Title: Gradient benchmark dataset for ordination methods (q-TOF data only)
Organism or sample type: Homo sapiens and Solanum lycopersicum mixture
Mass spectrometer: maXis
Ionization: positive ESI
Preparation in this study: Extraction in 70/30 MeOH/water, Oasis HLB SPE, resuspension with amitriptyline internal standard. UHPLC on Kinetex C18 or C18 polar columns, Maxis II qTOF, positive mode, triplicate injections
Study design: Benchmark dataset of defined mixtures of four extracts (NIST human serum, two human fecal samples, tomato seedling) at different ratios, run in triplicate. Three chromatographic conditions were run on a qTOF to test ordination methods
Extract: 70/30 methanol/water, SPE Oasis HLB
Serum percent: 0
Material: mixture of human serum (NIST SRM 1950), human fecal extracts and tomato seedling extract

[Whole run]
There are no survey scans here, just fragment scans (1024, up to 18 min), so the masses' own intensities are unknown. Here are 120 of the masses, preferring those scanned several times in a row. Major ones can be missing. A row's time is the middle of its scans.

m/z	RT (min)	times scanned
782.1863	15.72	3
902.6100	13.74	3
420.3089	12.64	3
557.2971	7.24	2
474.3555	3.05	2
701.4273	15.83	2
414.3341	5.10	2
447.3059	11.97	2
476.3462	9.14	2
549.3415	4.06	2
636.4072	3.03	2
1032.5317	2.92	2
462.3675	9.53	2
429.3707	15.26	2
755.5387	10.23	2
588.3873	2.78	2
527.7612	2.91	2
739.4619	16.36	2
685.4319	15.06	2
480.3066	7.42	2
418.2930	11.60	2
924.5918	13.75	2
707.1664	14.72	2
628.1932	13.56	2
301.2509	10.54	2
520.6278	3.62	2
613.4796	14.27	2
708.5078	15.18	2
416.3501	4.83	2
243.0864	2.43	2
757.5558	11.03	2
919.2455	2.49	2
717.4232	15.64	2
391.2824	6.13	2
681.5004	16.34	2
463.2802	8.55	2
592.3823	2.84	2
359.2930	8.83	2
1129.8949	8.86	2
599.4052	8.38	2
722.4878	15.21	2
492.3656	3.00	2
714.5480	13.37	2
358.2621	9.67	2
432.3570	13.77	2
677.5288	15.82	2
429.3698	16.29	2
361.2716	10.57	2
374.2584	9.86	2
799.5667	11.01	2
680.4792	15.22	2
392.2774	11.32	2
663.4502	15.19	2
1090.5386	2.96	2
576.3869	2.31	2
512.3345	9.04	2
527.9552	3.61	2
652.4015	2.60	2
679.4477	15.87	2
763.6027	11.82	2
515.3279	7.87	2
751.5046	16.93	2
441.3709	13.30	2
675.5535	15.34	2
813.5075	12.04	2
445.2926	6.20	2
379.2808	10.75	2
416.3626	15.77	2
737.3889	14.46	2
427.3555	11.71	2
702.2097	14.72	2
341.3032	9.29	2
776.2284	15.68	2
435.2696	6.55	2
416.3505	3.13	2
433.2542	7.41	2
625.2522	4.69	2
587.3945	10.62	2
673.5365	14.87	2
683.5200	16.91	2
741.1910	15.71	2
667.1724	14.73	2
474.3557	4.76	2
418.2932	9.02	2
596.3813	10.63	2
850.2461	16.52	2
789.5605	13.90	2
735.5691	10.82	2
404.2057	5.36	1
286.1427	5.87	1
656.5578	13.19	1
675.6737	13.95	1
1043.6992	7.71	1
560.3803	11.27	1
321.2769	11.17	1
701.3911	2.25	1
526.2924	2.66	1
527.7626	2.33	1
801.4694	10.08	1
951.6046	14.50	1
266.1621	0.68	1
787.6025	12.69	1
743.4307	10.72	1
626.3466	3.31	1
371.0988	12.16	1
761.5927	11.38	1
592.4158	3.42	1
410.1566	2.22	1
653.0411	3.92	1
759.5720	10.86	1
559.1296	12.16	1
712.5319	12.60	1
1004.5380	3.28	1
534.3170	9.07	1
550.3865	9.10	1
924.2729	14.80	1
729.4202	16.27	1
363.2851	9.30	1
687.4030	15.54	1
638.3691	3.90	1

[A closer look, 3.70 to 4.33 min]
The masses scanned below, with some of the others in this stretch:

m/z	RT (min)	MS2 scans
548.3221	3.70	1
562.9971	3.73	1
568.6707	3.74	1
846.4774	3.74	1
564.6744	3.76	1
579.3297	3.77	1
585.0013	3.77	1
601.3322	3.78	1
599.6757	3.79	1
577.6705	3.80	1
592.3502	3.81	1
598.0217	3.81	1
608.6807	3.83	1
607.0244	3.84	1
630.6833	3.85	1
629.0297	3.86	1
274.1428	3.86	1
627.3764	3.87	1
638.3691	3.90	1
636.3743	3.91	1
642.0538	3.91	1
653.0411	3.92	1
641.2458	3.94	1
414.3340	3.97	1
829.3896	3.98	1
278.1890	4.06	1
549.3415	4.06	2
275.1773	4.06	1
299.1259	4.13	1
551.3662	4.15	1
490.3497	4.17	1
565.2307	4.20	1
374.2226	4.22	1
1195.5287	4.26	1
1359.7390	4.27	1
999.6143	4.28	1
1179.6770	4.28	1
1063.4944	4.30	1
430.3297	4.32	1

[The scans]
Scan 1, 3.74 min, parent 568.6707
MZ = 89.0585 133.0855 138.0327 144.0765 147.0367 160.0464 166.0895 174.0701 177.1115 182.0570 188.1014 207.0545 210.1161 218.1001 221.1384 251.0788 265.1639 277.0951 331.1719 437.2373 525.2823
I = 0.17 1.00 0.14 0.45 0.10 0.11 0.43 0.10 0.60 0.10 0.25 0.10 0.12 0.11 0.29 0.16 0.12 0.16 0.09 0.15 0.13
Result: By mass alone: 144.0765 C5H10N3O2+, 133.0855 C6H13O3+.

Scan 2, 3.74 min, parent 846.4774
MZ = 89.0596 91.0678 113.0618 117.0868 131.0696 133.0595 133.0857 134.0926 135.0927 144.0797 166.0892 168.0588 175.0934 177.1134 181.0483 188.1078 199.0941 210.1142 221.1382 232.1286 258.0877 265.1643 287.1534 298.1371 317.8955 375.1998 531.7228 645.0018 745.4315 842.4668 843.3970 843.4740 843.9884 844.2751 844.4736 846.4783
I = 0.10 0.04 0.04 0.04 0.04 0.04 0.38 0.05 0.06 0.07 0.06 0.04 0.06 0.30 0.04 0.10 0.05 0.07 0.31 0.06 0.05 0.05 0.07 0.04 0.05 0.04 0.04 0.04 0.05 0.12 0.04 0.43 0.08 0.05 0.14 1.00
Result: By mass alone: 133.0857 C6H13O3+, 89.0596 C4H9O2+.

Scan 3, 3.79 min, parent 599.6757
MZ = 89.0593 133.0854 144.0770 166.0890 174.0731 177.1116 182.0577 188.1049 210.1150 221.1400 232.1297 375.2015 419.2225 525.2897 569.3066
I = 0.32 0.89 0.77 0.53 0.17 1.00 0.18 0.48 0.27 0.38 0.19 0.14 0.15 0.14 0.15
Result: By mass alone: 133.0854 C6H13O3+, 89.0593 C4H9O2+.

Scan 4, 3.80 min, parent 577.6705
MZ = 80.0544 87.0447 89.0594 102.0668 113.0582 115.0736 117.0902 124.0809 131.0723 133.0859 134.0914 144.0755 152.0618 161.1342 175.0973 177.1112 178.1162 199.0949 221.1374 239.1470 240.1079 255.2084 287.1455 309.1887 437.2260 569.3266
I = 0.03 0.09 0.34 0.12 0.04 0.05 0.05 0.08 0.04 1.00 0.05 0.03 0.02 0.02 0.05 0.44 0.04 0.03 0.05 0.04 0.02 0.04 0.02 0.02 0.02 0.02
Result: By mass alone: 133.0859 C6H13O3+, 89.0594 C4H9O2+.

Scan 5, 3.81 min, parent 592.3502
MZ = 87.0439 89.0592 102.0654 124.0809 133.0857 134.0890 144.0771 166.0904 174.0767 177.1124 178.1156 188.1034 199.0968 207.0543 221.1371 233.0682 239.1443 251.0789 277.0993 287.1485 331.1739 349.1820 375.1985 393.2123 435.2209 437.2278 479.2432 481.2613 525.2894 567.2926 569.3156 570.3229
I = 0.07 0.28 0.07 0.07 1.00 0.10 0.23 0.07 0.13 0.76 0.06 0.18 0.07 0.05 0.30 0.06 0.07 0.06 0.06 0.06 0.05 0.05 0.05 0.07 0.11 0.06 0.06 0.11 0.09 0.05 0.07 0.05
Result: By mass alone: 133.0857 C6H13O3+, 102.0654 C3H8N3O+, 89.0592 C4H9O2+, 87.0439 C4H7O2+.

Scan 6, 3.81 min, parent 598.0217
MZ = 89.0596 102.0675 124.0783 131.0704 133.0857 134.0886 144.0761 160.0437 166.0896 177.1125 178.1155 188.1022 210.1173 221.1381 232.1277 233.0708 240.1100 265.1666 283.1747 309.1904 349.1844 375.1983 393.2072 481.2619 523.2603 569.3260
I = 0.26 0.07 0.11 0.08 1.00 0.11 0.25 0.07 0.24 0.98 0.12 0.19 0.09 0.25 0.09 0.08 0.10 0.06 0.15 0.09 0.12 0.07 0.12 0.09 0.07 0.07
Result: By mass alone: 144.0761 C5H10N3O2+, 133.0857 C6H13O3+, 131.0704 C6H11O3+, 89.0596 C4H9O2+.

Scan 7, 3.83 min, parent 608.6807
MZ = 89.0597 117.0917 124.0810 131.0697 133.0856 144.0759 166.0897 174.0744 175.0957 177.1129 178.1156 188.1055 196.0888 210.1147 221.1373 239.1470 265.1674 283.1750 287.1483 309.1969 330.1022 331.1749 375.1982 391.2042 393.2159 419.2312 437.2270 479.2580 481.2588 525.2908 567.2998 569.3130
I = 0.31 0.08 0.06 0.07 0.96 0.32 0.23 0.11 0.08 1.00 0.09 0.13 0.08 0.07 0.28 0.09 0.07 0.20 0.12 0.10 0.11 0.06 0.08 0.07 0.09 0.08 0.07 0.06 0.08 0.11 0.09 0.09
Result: By mass alone: 144.0759 C5H10N3O2+, 133.0856 C6H13O3+, 89.0597 C4H9O2+.

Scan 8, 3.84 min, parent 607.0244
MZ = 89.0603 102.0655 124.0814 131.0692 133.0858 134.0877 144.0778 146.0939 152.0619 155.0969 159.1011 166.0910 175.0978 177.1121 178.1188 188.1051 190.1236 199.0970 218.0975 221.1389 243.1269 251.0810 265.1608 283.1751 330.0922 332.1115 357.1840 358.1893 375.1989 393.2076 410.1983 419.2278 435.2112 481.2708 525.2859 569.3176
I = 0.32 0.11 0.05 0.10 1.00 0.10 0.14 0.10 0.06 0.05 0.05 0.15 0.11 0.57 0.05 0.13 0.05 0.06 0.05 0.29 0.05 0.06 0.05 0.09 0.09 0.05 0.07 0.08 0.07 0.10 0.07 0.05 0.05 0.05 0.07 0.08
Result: By mass alone: 133.0858 C6H13O3+, 102.0655 C3H8N3O+.

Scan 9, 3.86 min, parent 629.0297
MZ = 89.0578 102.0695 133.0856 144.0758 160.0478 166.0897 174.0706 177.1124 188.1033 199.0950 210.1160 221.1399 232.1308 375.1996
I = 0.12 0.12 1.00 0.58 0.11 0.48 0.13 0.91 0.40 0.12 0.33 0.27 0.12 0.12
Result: Formula only (level 4): C24H15BrF2N8O6, [M+H]+.

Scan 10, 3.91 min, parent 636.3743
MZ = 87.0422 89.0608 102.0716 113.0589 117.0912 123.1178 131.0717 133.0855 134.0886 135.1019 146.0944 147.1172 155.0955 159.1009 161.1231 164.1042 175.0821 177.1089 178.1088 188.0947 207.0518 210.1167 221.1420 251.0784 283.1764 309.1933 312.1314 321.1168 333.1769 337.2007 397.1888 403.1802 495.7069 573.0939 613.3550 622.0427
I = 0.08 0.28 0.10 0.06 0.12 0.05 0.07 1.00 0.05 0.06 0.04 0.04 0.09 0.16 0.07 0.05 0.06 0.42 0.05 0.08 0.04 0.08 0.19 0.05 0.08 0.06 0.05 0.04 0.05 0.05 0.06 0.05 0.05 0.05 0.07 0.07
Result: Ion formula probably C27H58NO15+.
Ranked candidates for C27H54O15 [M+NH4]+:
  O=C(CCOCCOCCOCCOCCOCCOCCO)OCCOCCOCCOCCOCCOCCO (in silico) 0.11
  none of these 0.89

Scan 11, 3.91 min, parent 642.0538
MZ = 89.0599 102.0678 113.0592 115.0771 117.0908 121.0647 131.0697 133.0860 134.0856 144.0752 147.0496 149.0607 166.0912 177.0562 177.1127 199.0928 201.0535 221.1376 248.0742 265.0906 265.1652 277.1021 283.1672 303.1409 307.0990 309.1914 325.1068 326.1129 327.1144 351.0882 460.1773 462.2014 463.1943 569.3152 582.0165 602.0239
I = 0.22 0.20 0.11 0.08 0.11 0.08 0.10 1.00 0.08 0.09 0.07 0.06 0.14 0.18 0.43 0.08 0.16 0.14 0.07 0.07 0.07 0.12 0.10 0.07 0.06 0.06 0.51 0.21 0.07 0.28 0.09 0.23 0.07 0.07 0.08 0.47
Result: By mass alone: 133.0860 C6H13O3+, 131.0697 C6H11O3+, 121.0647 C8H9O+, 117.0908 C6H13O2+, 89.0599 C4H9O2+.

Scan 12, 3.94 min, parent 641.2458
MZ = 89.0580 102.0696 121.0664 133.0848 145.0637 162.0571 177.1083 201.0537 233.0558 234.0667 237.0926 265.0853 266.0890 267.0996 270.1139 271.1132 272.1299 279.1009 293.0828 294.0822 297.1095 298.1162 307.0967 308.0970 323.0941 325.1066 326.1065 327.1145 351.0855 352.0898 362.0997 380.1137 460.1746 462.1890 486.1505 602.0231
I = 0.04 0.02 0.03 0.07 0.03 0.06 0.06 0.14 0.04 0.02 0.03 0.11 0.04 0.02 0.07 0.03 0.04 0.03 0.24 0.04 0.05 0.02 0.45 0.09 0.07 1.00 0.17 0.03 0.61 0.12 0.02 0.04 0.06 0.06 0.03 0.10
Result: Ion C36H37N2O9+, likely [M+H]+ of C36H36N2O9; structure open.
Ranked candidates for C36H36N2O9 [M+H]+:
  COc1cc(C2Oc3c(OC)cc(C=CC(=O)NCCc4ccc(O)cc4)cc3C2C(=O)NCC(O)c2ccc(O)cc2)ccc1O (in silico) 0.15
  none of these 0.85

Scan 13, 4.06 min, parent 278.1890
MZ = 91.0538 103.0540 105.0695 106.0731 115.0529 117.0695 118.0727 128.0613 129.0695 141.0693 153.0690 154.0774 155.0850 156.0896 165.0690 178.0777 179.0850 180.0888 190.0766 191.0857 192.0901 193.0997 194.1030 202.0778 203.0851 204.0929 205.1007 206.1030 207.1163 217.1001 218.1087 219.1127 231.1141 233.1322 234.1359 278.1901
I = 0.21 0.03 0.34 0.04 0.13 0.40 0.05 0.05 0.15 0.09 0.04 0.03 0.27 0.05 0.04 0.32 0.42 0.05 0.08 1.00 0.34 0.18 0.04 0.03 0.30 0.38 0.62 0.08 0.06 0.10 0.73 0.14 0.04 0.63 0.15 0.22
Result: The ion is C20H24N+.

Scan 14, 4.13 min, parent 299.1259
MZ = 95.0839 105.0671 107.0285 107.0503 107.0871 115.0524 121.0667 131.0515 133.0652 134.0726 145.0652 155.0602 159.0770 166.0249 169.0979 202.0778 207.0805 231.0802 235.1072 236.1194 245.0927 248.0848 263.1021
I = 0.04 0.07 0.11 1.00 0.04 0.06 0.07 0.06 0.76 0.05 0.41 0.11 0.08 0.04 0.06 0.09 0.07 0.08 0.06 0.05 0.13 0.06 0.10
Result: The ion is C18H19O4+. A better scan would help confirm this.

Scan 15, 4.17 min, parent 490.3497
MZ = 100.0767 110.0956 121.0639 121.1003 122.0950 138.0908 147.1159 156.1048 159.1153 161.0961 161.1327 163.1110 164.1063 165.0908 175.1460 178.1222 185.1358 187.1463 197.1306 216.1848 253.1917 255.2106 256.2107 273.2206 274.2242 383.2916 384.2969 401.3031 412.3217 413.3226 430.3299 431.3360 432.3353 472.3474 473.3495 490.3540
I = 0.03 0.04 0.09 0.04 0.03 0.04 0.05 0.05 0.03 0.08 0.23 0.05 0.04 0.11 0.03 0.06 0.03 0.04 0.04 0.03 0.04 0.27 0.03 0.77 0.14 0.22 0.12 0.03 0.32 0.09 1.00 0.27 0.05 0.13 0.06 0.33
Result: Ion C29H48NO5+, likely [M+H]+ of C29H47NO5; structure open.
Ranked candidates for C29H47NO5 [M+H]+:
  CC(=O)OC1CC(CO)CNC12OC1CC3C4CCC5CC(O)CCC5(C)C4CCC3(C)C1C2C (in silico) 0.15
  CC(=O)OC1CCC2(C)C(CCC3C2CCC2(C)C3CC3OC4(NCC(CO)CC4O)C(C)C32)C1 (in silico) 0.03
  none of these 0.82

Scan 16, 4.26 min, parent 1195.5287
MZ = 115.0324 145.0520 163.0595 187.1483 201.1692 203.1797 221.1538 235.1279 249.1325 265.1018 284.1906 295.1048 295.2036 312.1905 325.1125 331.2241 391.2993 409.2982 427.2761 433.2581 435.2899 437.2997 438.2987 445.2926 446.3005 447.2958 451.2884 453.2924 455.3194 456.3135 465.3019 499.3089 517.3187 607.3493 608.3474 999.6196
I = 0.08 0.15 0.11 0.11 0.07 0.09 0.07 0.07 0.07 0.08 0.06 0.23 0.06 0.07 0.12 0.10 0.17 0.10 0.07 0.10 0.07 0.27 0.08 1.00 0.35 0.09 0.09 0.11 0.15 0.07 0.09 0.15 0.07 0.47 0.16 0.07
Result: [M+H]+ of C55H86O28; a weak lead is CC1CCC2(OC1)OC1CC3C4CCC5CC(OC6OC(CO)C(OC7OC(CO)C(O)C(OC8OCC(O)C(O)C8O)C7OC7OC(CO)C(O)C(OC8OCC(O)C(O)C8O)C7O)C(O)C6O)C(O)CC5(C)C4=CC(=O)C3(C)C1C2C or something close to it.
Ranked candidates for C55H86O28 [M+H]+:
  CC1CCC2(OC1)OC1CC3C4CCC5CC(OC6OC(CO)C(OC7OC(CO)C(O)C(OC8OCC(O)C(O)C8O)C7OC7OC(CO)C(O)C(OC8OCC(O)C(O)C8O)C7O)C(O)C6O)C(O)CC5(C)C4=CC(=O)C3(C)C1C2C 0.40
  CC1CCC2(OC1)OC1CC3C4CC=C5CC(OC6OC(CO)C(OC7OC(CO)C(O)C(OC8OCC(O)C(O)C8O)C7OC7OC(CO)C(O)C(OC8OCC(O)C(O)C8O)C7O)C(O)C6O)C(O)CC5(C)C4CC(=O)C3(C)C1C2C 0.08
  CC1CCC2(OC1)OC1CC3C4CC(O)C5CC(OC6OC(CO)C(OC7OC(CO)C(O)C(OC8OCC(O)C(O)C8O)C7OC7OCC(O)C(OC8OC(CO)C(O)C(O)C8O)C7O)C(O)C6O)CCC5(C)C4=CC(=O)C3(C)C1C2C 0.05
  none of these 0.47

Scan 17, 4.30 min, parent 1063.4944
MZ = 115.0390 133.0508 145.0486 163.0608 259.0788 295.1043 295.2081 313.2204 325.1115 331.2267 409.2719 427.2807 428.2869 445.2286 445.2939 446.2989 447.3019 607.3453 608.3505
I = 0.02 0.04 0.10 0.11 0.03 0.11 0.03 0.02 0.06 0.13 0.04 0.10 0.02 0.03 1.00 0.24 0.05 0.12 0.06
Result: Ion C50H79O24+, likely [M+H]+ of C50H78O24; structure open.

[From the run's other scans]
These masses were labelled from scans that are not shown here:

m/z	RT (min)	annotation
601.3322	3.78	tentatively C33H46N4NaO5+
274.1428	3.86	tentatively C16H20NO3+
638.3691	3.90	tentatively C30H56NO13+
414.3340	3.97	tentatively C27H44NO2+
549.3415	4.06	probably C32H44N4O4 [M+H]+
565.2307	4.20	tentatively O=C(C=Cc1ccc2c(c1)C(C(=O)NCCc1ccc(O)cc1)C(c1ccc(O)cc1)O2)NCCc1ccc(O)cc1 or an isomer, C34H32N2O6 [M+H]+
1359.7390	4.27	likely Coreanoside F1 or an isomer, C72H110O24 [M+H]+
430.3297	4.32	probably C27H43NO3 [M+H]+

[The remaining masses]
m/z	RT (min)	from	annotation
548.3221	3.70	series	likely a PEG-type polymer or detergent, in a series 44.026 Da apart in neutral mass
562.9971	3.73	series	likely a PEG-type polymer or detergent, in a series 44.026 Da apart in neutral mass
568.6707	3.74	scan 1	unassigned
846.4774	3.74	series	likely a PEG-type polymer or detergent, in a series 44.026 Da apart in neutral mass
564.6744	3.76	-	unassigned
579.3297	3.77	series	likely a PEG-type polymer or detergent, in a series 44.026 Da apart in neutral mass
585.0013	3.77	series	likely a PEG-type polymer or detergent, in a series 44.026 Da apart in neutral mass
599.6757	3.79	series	likely a PEG-type polymer or detergent, in a series 44.026 Da apart in neutral mass
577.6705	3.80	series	likely a PEG-type polymer or detergent, in a series 44.026 Da apart in neutral mass
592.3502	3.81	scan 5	unassigned
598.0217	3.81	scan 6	unassigned
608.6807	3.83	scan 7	unassigned
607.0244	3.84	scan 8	unassigned
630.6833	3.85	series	likely a PEG-type polymer or detergent, in a series 44.026 Da apart in neutral mass
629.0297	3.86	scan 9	probably C24H15BrF2N8O6 [M+H]+
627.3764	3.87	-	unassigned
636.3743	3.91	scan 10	tentatively C27H58NO15+
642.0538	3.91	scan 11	unassigned
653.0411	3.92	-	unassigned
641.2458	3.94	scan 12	probably C36H36N2O9 [M+H]+
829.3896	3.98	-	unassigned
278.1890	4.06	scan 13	C20H24N+
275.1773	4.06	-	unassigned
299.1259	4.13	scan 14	probably C18H19O4+
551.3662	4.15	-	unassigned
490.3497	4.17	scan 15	probably C29H47NO5 [M+H]+
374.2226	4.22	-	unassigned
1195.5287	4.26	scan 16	tentatively CC1CCC2(OC1)OC1CC3C4CCC5CC(OC6OC(CO)C(OC7OC(CO)C(O)C(OC8OCC(O)C(O)C8O)C7OC7OC(CO)C(O)C(OC8OCC(O)C(O)C8O)C7O)C(O)C6O)C(O)CC5(C)C4=CC(=O)C3(C)C1C2C or an isomer, C55H86O28 [M+H]+
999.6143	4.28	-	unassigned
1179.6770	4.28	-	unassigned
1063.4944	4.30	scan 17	probably C50H78O24 [M+H]+